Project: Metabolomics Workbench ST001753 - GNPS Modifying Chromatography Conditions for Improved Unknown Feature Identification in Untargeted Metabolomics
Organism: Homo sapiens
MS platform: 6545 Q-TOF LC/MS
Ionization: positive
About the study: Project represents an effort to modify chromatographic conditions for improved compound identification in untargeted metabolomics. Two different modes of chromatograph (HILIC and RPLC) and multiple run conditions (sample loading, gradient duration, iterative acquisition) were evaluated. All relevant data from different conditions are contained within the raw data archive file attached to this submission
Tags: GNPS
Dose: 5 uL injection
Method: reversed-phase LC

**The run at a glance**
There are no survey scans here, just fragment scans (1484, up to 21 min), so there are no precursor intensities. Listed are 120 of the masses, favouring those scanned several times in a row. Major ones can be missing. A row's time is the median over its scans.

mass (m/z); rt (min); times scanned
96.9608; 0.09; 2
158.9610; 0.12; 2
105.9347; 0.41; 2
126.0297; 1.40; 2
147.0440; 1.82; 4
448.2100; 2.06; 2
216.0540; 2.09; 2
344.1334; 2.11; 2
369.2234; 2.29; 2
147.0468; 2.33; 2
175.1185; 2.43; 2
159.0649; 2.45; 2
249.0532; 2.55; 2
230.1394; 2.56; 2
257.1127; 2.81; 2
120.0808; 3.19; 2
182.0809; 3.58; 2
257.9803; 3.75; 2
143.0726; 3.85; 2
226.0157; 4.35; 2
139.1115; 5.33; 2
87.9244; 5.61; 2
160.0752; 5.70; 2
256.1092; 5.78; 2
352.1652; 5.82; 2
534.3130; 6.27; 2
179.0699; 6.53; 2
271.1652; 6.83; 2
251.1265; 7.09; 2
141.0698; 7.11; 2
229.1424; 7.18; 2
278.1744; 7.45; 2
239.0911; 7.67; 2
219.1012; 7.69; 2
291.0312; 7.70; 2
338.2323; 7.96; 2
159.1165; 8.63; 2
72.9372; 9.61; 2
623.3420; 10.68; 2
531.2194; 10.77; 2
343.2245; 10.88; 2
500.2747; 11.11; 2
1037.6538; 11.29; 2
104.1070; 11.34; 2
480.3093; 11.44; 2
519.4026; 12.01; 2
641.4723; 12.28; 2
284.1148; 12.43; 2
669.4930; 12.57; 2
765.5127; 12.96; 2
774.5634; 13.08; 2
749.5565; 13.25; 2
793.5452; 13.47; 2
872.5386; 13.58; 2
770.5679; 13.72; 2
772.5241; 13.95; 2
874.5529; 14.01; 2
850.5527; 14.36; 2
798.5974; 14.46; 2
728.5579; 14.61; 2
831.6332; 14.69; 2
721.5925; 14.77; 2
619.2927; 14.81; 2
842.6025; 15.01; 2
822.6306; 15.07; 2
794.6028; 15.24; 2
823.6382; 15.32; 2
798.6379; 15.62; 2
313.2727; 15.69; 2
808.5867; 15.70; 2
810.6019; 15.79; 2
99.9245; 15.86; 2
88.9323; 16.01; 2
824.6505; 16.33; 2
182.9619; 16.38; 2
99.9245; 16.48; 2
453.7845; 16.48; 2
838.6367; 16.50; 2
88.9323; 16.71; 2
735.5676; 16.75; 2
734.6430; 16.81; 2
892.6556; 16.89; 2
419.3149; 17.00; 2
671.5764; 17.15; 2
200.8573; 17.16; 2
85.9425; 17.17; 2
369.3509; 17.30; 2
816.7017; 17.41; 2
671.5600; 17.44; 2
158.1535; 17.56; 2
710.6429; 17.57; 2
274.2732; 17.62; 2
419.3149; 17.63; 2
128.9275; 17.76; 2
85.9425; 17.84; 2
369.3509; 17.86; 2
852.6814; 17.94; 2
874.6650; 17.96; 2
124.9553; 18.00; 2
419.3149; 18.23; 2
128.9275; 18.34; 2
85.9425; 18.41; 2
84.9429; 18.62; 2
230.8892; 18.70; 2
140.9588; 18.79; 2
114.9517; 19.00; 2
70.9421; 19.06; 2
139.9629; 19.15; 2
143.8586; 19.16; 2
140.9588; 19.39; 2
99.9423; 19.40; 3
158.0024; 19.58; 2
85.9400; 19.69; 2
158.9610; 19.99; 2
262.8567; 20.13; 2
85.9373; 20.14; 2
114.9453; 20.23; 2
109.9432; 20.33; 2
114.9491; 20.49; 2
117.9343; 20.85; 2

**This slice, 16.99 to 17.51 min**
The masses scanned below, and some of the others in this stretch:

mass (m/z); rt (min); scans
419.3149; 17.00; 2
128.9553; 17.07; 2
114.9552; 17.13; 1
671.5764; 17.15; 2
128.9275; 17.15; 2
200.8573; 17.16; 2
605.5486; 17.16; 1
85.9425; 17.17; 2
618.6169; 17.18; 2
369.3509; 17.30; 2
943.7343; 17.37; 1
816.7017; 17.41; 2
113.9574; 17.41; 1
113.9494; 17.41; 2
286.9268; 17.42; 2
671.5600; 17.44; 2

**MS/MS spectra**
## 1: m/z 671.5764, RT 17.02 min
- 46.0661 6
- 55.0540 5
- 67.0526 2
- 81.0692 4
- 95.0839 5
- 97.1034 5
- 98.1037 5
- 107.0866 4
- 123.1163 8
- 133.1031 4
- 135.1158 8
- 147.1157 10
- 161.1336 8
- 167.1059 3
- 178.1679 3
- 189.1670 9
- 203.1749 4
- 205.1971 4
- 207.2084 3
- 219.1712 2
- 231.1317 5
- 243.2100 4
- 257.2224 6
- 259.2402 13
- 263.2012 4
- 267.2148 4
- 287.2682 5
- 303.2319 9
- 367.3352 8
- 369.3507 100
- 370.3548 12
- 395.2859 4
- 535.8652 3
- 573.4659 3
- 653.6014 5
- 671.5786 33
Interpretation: Tentatively the lipid CE 20:5 (C47H74O2, [M+H]+).
Peaks: 671.5786 C47H75O2+ (precursor); 369.3507 C27H45+; 367.3352 C27H43+; 303.2319 C20H31O2+; 263.2012 C17H27O2+; 259.2402 C19H31+; 147.1157 C11H15+; 135.1158 C10H15+; 123.1163 C9H15+; 55.0540 C4H7+

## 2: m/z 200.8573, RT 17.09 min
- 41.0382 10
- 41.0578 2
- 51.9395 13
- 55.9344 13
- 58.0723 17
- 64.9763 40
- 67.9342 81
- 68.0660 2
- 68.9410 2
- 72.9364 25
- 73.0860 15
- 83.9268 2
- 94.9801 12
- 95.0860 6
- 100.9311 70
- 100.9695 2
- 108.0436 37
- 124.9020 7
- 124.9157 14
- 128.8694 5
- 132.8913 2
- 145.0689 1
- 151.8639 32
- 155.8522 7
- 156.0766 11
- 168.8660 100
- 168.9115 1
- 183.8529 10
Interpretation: Likely inorganic or metal-containing ion.

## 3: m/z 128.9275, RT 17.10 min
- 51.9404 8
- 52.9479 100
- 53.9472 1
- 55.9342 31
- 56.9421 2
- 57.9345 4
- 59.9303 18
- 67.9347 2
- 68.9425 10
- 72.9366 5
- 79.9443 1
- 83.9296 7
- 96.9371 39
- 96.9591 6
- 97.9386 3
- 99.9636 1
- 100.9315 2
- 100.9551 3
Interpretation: Likely inorganic or metal-containing ion.

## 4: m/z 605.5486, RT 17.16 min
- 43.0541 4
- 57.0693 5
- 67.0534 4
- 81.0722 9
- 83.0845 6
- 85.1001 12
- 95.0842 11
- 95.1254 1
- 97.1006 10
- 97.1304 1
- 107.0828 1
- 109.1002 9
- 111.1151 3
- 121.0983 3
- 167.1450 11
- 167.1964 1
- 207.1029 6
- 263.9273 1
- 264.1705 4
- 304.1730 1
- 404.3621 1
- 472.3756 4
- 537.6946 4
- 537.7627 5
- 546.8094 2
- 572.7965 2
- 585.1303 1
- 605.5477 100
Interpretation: Tentative composition C39H73O4+.

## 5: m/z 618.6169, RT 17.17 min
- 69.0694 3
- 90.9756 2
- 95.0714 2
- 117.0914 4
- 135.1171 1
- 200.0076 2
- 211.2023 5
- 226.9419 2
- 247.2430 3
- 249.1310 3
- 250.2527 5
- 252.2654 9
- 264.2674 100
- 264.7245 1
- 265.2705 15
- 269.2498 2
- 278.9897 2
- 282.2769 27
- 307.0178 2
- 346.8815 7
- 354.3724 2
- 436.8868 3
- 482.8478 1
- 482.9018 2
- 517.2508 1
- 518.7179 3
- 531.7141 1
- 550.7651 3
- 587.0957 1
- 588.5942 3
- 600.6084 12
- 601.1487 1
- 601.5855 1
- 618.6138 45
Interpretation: Cer 18:1;O2/23:0, C41H81NO3, [M+H-H2O]+; ceramide by its class-specific fragments.
Peaks: 618.6138 C41H80NO2+ (precursor); 600.6084 C41H78NO+ (H2O lost); 264.2674 C18H34N+; 250.2527 C17H32N+

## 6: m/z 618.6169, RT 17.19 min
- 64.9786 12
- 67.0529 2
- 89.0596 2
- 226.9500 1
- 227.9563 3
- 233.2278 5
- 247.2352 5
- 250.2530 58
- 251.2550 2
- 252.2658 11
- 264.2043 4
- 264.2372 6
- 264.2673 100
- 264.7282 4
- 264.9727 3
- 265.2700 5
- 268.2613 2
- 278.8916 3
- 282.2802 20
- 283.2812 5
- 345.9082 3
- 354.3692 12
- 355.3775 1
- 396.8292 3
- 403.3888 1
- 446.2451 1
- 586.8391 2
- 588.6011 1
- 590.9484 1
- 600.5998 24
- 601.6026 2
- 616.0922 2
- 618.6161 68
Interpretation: ceramide; Cer 41:1;O2; C41H81NO3; [M+H-H2O]+. Only the total of carbons and double bonds is known.
Peaks: 618.6161 C41H80NO2+ (precursor); 264.2673 C18H34N+; 250.2530 C17H32N+

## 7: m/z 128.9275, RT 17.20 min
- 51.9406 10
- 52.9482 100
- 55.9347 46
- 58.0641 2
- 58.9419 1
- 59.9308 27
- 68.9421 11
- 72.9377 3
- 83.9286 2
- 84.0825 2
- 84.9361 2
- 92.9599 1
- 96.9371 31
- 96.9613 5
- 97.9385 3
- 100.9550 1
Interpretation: Likely inorganic or metal-containing ion.

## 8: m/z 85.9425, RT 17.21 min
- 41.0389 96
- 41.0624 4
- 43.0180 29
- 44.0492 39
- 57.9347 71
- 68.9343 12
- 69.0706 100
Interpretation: Formula: undetermined. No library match.

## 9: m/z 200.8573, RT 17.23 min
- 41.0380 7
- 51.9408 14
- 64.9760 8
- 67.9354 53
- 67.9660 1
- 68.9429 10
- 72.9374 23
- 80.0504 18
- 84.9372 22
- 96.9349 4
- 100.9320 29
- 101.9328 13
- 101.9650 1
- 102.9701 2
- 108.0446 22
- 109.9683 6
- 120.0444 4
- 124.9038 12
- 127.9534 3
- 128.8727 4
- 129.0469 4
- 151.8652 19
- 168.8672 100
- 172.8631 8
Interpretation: Likely inorganic or metal-containing ion.

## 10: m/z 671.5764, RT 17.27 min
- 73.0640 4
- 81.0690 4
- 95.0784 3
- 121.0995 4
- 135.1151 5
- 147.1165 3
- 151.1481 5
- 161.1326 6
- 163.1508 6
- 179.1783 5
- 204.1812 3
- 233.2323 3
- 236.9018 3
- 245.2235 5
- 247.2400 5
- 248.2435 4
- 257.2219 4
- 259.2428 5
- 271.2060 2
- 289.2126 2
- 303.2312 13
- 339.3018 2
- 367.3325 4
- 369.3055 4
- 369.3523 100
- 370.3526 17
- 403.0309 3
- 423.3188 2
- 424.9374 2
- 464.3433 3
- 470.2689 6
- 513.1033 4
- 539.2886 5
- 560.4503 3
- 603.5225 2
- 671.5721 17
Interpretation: Probably CE 20:5, C47H74O2, as [M+H]+.
Peaks: 671.5721 C47H75O2+ (precursor); 369.3523 C27H45+; 303.2312 C20H31O2+; 179.1783 C13H23+; 161.1326 C12H17+; 151.1481 C11H19+; 81.0690 C6H9+

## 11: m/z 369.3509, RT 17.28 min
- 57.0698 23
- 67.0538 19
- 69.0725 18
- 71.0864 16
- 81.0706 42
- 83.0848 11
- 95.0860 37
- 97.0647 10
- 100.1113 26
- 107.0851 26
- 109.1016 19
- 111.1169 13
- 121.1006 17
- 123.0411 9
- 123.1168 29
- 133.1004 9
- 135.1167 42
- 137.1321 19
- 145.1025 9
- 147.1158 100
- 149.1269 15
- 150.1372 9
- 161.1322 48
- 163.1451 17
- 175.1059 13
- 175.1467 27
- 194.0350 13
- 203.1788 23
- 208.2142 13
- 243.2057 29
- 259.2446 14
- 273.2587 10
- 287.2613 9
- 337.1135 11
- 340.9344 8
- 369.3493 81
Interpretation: Ion formula C27H45+; adduct and structure open. Likely class: Steroids and steroid derivatives.
Peaks: 369.3493 C27H45+ (precursor); 203.1788 C15H23+; 161.1322 C12H17+; 147.1158 C11H15+; 137.1321 C10H17+; 135.1167 C10H15+; 133.1004 C10H13+; 123.1168 C9H15+; 121.1006 C9H13+; 111.1169 C8H15+; 109.1016 C8H13+; 107.0851 C8H11+; 95.0860 C7H11+; 83.0848 C6H11+; 81.0706 C6H9+; 67.0538 C5H7+; 57.0698 C4H9+

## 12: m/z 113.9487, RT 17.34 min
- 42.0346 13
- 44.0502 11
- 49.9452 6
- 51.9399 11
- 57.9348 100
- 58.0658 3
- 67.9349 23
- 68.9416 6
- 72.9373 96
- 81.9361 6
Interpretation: Likely inorganic or metal-containing ion.

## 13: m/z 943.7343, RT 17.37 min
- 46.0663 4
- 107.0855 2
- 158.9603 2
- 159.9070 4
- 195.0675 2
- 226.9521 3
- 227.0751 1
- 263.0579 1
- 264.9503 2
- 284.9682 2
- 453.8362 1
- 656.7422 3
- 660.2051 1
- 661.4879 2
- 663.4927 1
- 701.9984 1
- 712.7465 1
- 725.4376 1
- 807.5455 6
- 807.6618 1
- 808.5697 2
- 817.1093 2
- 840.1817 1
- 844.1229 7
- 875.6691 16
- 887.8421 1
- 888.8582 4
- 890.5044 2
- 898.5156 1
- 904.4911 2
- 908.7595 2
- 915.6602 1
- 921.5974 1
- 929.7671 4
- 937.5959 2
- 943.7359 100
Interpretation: Mass differences fit C5H8 to 875.6691. By mass alone: 107.0855 C8H11+. Formula: undetermined. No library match.

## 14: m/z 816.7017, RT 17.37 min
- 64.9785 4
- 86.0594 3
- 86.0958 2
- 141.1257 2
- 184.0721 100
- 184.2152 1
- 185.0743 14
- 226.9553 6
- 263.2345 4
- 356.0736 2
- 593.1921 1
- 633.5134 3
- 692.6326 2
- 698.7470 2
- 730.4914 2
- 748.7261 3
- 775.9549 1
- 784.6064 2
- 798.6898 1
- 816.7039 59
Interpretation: Probably SM 42:1;O2, C47H95N2O6P, as [M+H]+. The selected precursor is its M+1 isotope peak.

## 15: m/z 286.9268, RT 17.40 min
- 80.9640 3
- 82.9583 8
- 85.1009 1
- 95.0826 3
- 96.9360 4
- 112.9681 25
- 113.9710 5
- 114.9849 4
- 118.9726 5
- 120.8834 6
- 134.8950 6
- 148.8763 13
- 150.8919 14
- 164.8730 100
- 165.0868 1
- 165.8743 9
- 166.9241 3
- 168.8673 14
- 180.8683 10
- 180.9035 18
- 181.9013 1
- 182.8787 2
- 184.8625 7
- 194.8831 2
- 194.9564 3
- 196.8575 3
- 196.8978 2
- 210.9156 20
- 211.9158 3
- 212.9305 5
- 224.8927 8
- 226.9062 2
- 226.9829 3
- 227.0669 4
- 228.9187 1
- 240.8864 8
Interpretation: Likely inorganic or metal-containing ion.

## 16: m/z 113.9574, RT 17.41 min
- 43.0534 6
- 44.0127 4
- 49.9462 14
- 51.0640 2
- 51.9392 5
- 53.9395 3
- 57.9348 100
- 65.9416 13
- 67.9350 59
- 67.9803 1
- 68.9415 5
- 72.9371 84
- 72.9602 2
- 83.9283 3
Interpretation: Likely inorganic or metal-containing ion.

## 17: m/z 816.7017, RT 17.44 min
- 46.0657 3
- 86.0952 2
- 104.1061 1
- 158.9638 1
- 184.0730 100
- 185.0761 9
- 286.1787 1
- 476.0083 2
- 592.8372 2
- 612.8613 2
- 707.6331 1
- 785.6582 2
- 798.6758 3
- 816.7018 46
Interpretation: Probably SM 42:1;O2, C47H95N2O6P, as [M+H]+. The selected precursor is its M+1 isotope peak.

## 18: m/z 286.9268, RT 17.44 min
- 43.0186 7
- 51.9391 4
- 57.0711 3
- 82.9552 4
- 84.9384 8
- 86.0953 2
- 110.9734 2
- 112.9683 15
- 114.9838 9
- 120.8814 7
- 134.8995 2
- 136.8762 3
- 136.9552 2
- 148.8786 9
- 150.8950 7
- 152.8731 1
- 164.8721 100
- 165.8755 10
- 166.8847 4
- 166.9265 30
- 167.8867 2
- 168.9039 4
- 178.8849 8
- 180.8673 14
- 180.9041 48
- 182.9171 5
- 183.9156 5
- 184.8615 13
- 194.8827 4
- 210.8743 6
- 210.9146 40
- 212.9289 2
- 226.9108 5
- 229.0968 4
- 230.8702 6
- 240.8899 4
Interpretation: Likely inorganic or metal-containing ion.

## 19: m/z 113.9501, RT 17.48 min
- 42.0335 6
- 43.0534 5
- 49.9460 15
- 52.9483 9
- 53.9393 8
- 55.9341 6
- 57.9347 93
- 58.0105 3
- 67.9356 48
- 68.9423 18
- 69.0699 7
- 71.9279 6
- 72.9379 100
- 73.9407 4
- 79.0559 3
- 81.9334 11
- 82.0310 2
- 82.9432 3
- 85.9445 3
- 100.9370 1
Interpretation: Likely inorganic or metal-containing ion.

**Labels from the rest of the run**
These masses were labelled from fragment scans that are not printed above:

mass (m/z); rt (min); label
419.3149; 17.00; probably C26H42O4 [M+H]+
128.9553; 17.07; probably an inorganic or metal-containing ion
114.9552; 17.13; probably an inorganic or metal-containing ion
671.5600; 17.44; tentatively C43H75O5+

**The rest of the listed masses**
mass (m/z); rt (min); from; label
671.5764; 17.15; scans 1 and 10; likely CE 20:5, C47H74O2 [M+H]+
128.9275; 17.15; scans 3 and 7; probably an inorganic or metal-containing ion
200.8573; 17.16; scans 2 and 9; probably an inorganic or metal-containing ion
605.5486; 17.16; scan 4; tentatively C39H73O4+
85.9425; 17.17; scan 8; no label
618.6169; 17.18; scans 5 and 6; Cer 18:1;O2/23:0, C41H81NO3 [M+H-H2O]+
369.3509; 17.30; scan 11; C27H45+
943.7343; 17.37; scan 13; no label
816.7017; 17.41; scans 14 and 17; perhaps an isotope peak of C47H96N2O6P+
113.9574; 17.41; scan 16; probably an inorganic or metal-containing ion
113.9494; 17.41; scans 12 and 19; probably an inorganic or metal-containing ion
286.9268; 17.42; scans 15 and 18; probably an inorganic or metal-containing ion